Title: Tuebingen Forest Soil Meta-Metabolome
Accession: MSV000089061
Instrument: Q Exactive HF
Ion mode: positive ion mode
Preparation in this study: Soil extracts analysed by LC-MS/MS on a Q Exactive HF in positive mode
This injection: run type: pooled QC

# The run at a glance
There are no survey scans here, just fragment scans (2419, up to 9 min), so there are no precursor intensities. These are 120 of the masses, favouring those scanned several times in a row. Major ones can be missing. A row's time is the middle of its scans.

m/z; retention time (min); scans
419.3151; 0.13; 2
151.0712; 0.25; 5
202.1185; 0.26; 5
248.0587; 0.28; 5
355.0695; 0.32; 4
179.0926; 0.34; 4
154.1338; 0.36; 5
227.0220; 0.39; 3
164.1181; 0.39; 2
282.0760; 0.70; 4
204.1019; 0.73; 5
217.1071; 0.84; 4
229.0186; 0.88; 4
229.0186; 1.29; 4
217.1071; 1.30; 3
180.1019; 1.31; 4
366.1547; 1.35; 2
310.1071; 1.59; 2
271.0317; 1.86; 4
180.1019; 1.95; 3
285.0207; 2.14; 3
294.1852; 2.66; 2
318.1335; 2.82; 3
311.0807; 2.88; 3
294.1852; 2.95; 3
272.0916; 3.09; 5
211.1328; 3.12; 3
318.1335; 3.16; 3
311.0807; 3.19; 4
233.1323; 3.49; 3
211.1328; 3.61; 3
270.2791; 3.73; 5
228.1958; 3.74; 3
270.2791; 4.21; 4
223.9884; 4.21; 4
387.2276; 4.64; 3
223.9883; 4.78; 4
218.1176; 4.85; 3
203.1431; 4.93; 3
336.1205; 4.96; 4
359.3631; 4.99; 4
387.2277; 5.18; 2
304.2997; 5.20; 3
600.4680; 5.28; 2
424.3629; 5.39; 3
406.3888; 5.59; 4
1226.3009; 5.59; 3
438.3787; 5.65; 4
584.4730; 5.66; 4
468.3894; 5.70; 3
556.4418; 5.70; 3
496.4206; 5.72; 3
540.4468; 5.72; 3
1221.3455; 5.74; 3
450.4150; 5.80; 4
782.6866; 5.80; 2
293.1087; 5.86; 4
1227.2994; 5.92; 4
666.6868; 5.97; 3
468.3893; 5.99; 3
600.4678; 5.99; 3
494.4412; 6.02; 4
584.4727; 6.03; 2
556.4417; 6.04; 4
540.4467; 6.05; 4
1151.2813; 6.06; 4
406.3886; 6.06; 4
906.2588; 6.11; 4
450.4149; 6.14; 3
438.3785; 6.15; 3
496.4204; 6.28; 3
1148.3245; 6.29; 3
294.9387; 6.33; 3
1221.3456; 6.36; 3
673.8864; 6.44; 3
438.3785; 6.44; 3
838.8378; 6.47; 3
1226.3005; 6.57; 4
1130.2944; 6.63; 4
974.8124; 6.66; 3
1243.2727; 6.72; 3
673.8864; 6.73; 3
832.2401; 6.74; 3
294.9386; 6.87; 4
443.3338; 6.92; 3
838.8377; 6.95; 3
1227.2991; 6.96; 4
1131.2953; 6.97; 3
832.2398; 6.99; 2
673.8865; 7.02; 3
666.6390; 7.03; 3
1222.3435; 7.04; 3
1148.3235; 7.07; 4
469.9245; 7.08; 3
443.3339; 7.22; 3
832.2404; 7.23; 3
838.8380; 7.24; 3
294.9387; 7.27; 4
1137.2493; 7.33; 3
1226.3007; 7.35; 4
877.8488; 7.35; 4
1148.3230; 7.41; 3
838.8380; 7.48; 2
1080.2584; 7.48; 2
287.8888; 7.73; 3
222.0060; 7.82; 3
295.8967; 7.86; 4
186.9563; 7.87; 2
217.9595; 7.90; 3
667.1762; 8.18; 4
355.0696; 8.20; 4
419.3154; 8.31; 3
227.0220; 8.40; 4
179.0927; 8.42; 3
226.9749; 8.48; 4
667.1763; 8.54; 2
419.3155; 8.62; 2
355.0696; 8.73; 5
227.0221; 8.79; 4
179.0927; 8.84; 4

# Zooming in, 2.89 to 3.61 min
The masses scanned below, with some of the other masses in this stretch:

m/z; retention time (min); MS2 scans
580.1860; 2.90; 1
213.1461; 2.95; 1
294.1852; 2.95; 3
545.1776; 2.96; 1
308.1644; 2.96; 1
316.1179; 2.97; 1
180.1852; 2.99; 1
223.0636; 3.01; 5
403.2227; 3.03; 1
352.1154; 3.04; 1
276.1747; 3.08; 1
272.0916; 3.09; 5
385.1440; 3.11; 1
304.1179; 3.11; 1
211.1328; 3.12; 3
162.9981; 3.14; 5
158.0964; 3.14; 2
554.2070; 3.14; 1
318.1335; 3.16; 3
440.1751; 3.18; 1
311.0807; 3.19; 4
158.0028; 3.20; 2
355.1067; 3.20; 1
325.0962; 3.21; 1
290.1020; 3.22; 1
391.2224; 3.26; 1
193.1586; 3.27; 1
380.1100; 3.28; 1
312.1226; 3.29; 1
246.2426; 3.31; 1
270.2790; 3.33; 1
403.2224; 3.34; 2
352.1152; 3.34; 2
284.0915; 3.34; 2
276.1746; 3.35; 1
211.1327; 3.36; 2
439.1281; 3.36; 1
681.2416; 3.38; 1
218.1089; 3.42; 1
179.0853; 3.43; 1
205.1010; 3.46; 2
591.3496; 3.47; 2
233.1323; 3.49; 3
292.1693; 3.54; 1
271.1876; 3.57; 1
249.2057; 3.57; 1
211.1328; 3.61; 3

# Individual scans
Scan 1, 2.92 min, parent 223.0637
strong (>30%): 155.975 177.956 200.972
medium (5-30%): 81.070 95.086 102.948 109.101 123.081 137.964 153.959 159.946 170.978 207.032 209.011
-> Probably not a sample metabolite as such: chromium adduct ion, CrC6H19O5+.

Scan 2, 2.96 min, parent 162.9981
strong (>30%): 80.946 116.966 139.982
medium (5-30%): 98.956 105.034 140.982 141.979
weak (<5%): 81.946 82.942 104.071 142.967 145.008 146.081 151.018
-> Reads as inorganic or metal-containing ion.

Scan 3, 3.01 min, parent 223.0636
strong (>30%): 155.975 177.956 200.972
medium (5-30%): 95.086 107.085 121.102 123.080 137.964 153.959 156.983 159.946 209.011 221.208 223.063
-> Probably not a sample metabolite as such: chromium adduct ion, CrC6H19O5+.

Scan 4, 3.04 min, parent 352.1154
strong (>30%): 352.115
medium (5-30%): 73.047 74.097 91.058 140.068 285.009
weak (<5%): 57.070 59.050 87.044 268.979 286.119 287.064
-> Fragments with one fitting formula: 87.044 C4H7O2+, 74.097 C4H12N+, 59.050 C3H7O+, 57.070 C4H9+.

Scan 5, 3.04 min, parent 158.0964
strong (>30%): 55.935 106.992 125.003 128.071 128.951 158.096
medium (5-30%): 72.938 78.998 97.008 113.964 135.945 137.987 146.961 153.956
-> Not annotated.

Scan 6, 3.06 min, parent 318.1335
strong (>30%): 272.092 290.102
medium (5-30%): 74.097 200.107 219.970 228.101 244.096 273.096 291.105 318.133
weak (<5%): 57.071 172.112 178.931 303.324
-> C17H20NO5+; most likely C17H19NO5 as [M+H]+. No structure assigned.
Fragment ions: 318.133 = C17H20NO5+ precursor; 290.102 = C15H16NO5+ loss of C2H4; 272.092 = C15H14NO4+ loss of C2H6O; 200.107 = C13H14NO+; 172.112 = C12H14N+; 74.097 = C4H12N+; 57.071 = C4H9+

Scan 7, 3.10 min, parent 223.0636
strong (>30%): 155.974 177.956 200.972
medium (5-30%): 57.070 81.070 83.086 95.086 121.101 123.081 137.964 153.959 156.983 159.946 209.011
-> Probably not a sample metabolite as such: chromium adduct ion, CrC6H19O5+.

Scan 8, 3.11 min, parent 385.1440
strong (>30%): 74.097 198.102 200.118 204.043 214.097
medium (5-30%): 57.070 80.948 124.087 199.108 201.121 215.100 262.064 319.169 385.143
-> C18H21N6O2S+; most likely C18H20N6O2S as [M+H]+. No structure assigned.
Fragment ions: 385.143 = C18H21N6O2S+ precursor; 262.064 = C10H10N6OS+•; 200.118 = C12H14N3+; 124.087 = C6H10N3+; 74.097 = C4H12N+; 57.070 = C4H9+
Chance of each structure for C18H20N6O2S [M+H]+: Cc1cc(C)nc(Nc2ccc(S(=O)(=O)Nc3nc(C)cc(C)n3)cc2)n1 (in silico) 23%; none of these 77%

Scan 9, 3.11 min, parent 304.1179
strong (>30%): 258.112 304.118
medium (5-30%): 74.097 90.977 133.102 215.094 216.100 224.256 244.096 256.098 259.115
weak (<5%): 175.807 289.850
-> C16H18NO5+; most likely C16H17NO5 as [M+H]+. No structure assigned.
Fragment ions: 304.118 = C16H18NO5+ precursor; 258.112 = C15H16NO3+ loss of CH2O2; 256.098 = C15H14NO3+ loss of CH4O2; 215.094 = C13H13NO2+•; 133.102 = C10H13+; 74.097 = C4H12N+

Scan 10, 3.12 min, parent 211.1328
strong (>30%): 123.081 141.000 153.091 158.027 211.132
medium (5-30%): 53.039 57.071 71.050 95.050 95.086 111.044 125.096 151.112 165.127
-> C12H19O3+; most likely C12H18O3 as [M+H]+. No structure assigned.
Fragment ions: 211.132 = C12H19O3+ precursor; 165.127 = C11H17O+ loss of CH2O2; 153.091 = C9H13O2+ loss of C3H6O; 151.112 = C10H15O+ loss of C2H4O2; 125.096 = C8H13O+ loss of C4H6O2; 123.081 = C8H11O+ loss of C4H8O2; 111.044 = C6H7O2+; 95.086 = C7H11+; 95.050 = C6H7O+; 71.050 = C4H7O+; 57.071 = C4H9+; 53.039 = C4H5+

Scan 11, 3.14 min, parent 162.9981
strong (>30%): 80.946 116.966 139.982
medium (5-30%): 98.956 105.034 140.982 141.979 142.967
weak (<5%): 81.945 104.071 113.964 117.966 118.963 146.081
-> Reads as inorganic or metal-containing ion.

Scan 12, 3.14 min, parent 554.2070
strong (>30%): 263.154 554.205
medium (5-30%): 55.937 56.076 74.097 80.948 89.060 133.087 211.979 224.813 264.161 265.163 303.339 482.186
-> Fragments with one fitting formula: 133.087 C6H13O3+, 89.060 C4H9O2+.

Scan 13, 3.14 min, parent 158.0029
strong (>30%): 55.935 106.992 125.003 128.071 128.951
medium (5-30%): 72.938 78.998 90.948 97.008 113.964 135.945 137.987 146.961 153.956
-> No confident match or formula.

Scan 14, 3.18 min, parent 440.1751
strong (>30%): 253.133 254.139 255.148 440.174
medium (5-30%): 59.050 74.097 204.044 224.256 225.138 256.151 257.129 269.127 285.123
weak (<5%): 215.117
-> Fragments with one fitting formula: 74.097 C4H12N+, 59.050 C3H7O+.

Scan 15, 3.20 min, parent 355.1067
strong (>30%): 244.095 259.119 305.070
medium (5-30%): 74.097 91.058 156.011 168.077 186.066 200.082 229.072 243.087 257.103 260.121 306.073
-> C14H19N4O5S+; most likely C14H18N4O5S as [M+H]+. No structure assigned.

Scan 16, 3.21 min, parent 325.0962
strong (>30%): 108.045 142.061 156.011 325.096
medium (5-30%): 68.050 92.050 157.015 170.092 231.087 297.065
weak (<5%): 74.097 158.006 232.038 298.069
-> C13H17N4O4S+; most likely C13H16N4O4S as [M+H]+. No structure assigned.
Fragment ions: 325.096 = C13H17N4O4S+ precursor; 231.087 = C11H11N4O2+ loss of C2H6O2S; 170.092 = C7H12N3O2+; 156.011 = C6H6NO2S+; 142.061 = C5H8N3O2+; 108.045 = C6H6NO+; 92.050 = C6H6N+; 68.050 = C4H6N+
Chance of each structure for C13H16N4O4S [M+H]+: CCOc1nc(NS(=O)(=O)c2ccc(N)cc2)cc(OC)n1 (in silico) 9%; CCOc1cc(NS(=O)(=O)c2ccc(N)cc2)nc(OC)n1 (in silico) 5%; CCOc1cc(OC)nc(NS(=O)(=O)c2ccc(N)cc2)n1 (in silico) 3%; none of these 83%

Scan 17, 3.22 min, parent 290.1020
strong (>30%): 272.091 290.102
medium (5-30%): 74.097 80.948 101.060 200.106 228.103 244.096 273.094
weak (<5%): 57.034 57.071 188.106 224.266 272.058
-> C15H16NO5+; most likely C15H15NO5 as [M+H]+. No structure assigned.

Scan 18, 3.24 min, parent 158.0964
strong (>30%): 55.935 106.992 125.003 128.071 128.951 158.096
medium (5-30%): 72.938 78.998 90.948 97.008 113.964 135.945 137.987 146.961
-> Unassigned.

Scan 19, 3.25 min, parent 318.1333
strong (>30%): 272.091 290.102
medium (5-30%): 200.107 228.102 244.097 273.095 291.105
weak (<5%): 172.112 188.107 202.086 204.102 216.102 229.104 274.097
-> C17H20NO5+; most likely C17H19NO5 as [M+H]+. No structure assigned.

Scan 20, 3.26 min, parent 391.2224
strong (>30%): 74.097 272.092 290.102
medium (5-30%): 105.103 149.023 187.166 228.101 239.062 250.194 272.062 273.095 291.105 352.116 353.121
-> Fragments with one fitting formula: 105.103 C4H13N2O+, 74.097 C4H12N+.

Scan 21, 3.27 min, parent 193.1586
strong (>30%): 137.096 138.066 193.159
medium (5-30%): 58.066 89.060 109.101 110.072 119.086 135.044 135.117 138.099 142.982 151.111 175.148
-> Losses from the precursor: H2O to 175.148, C3H6 to 151.111, C4H8 to 137.096. Fragments with one fitting formula: 137.096 C9H13O+, 119.086 C9H11+, 109.101 C8H13+.

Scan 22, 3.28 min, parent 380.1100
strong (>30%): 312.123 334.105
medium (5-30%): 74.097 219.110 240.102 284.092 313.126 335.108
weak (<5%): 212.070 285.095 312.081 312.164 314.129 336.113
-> Tentative composition C19H19NNaO6+. This ion alone may not settle the call.

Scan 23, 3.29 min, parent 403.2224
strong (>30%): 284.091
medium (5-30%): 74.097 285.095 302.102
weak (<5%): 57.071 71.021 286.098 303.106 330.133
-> Tentative composition C22H31N2O5+. Much of the strong signal is not assigned to this ion.

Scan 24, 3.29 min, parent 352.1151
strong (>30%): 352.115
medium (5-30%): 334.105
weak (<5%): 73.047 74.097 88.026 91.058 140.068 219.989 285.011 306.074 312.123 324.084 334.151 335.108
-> Losses from the precursor: H2O to 334.105. Fragments with one fitting formula: 74.097 C4H12N+.

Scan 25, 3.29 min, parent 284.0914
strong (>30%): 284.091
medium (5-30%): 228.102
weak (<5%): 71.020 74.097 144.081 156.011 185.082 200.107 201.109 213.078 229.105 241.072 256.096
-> Tentative composition C16H14NO4+.
Fragment ions: 284.091 = C16H14NO4+ precursor; 228.102 = C14H14NO2+ loss of C2O2; 213.078 = C13H11NO2+•; 200.107 = C13H14NO+ loss of C3O3; 144.081 = C10H10N+

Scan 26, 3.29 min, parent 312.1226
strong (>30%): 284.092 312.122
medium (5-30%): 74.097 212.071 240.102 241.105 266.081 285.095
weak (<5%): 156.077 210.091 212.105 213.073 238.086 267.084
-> C18H18NO4+; most likely C18H17NO4 as [M+H]+. No structure assigned.
Fragment ions: 312.122 = C18H18NO4+ precursor; 284.092 = C16H14NO4+ loss of C2H4; 266.081 = C16H12NO3+ loss of C2H6O; 240.102 = C15H14NO2+ loss of C3H4O2; 238.086 = C15H12NO2+ loss of C3H6O2; 212.071 = C13H10NO2+; 210.091 = C14H12NO+
Chance of each structure for C18H17NO4 [M+H]+: CCOC(=O)c1oc2c(c1C)c(=O)n1c3c(cccc23)CCC1 (in silico) 10%; none of these 90%

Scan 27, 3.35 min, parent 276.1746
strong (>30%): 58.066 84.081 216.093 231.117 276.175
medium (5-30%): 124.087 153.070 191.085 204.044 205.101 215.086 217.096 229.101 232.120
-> Likely cyclobenzaprine, CN(C)CCC=C1c2ccccc2C=Cc2ccccc21 (C20H21N, [M+H]+).
Fragment ions: 276.175 = C20H22N+ precursor; 231.117 = C18H15+ loss of C2H7N; 216.093 = C17H12+•; 205.101 = C16H13+ from *C=C1c2ccccc2C=Cc2ccccc21; 191.085 = C15H11+ loss of C5H11N; 153.070 = C12H9+; 84.081 = C5H10N+; 58.066 = C3H8N+ dimethyliminium
Chance of each structure for C20H21N [M+H]+: cyclobenzaprine, CN(C)CCC=C1c2ccccc2C=Cc2ccccc21 74%; none of these 26%

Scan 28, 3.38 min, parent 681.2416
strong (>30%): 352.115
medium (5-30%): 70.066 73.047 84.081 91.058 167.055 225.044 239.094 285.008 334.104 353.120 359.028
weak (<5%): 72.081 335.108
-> Fragments with one fitting formula: 84.081 C5H10N+, 70.066 C4H8N+.

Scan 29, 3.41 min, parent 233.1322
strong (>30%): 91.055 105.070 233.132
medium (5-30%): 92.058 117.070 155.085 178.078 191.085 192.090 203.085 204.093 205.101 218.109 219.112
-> Ion formula C18H17+; adduct and structure open.
Fragment ions: 233.132 = C18H17+ precursor; 218.109 = C17H14+•; 205.101 = C16H13+ loss of C2H4; 204.093 = C16H12+•; 203.085 = C16H11+ loss of C2H6; 191.085 = C15H11+ loss of C3H6; 155.085 = C12H11+ loss of C6H6; 117.070 = C9H9+; 105.070 = C8H9+; 91.055 = C7H7+
Chance of each structure: C=CC=C1c2ccccc2CCc2ccccc21 as [M+H]+ 11%; OCCC=C1c2ccccc2CCc2ccccc21 as [M+H-H2O]+ 3%; none of these 86%

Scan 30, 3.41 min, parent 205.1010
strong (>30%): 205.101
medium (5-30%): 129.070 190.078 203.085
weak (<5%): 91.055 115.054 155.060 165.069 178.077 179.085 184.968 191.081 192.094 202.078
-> Ion formula C16H13+; adduct and structure open.
Fragment ions: 205.101 = C16H13+ precursor; 192.094 = C15H12+•; 190.078 = C15H10+•; 179.085 = C14H11+ loss of C2H2; 178.077 = C14H10+•; 165.069 = C13H9+ loss of C3H4; 129.070 = C10H9+ loss of C6H4; 115.054 = C9H7+ loss of C7H6; 91.055 = C7H7+

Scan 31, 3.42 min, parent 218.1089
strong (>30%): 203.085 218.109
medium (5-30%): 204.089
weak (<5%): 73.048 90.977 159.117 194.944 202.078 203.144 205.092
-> Formula candidates: C12H13FN3+ 0.41.

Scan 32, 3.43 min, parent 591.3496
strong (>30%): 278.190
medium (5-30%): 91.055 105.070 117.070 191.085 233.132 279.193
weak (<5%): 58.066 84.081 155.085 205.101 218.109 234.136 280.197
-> Fragments with one fitting formula: 117.070 C9H9+, 105.070 C8H9+, 91.055 C7H7+.

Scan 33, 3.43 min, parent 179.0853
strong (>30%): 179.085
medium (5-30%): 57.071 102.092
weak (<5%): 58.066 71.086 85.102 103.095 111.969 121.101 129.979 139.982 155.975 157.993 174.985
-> Tentative composition C14H11+. Possibly formed in the source.

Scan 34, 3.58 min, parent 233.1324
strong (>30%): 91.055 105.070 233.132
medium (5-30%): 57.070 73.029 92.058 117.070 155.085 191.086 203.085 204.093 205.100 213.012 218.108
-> Ion formula C18H17+; adduct and structure open.
Fragment ions: 233.132 = C18H17+ precursor; 204.093 = C16H12+•; 191.086 = C15H11+ loss of C3H6; 155.085 = C12H11+ loss of C6H6; 117.070 = C9H9+; 105.070 = C8H9+; 91.055 = C7H7+; 57.070 = C4H9+
Chance of each structure: C=CC=C1c2ccccc2CCc2ccccc21 as [M+H]+ 11%; OCCC=C1c2ccccc2CCc2ccccc21 as [M+H-H2O]+ 3%; none of these 86%

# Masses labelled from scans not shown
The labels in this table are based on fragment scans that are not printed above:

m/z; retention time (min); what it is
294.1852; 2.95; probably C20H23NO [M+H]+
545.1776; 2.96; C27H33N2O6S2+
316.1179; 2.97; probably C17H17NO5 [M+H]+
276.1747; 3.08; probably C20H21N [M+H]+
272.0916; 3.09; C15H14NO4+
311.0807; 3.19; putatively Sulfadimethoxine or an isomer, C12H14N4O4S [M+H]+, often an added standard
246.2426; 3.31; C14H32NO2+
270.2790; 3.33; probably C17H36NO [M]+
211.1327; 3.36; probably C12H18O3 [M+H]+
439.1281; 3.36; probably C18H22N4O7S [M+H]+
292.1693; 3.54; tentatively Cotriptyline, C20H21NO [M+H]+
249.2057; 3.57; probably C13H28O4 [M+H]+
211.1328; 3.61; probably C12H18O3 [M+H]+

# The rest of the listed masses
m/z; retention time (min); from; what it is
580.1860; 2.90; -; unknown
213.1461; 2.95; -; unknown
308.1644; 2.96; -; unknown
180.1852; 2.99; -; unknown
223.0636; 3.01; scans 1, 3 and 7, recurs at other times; probably a chromium adduct ion (perhaps background, or a peak's tail)
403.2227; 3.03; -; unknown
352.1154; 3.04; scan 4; unknown
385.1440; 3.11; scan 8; probably C18H20N6O2S [M+H]+
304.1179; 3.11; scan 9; probably C16H17NO5 [M+H]+
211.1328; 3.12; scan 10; probably C12H18O3 [M+H]+
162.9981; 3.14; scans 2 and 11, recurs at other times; probably an inorganic or metal-containing ion (perhaps background, or a peak's tail)
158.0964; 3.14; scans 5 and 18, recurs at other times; unknown (perhaps background, or a peak's tail)
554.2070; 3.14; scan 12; unknown
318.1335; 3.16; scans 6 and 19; probably C17H19NO5 [M+H]+
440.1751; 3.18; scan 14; unknown
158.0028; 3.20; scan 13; unknown
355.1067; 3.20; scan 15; probably C14H18N4O5S [M+H]+
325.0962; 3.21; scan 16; probably C13H16N4O4S [M+H]+
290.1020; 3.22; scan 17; probably C15H15NO5 [M+H]+
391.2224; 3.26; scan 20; unknown
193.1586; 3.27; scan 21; unknown
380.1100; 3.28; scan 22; tentatively C19H19NNaO6+
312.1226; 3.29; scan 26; probably C18H17NO4 [M+H]+
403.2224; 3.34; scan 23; tentatively C22H31N2O5+ (the spectrum may be mixed)
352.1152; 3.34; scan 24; unknown
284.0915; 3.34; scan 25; tentatively C16H14NO4+
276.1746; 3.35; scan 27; likely cyclobenzaprine, C20H21N [M+H]+
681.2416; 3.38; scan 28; unknown
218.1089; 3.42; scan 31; unknown
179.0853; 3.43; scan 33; tentatively C14H11+
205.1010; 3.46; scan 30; C16H13+
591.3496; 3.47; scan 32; unknown
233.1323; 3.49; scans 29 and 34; C18H17+
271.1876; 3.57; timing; probably [M+Na]+ of the molecule that gives 249.2057 (C13H28O4)

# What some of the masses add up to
- At 3.57 min, 2 masses probably come from one molecule, C13H28O4: 249.2057 [M+H]+ and 271.1876 [M+Na]+.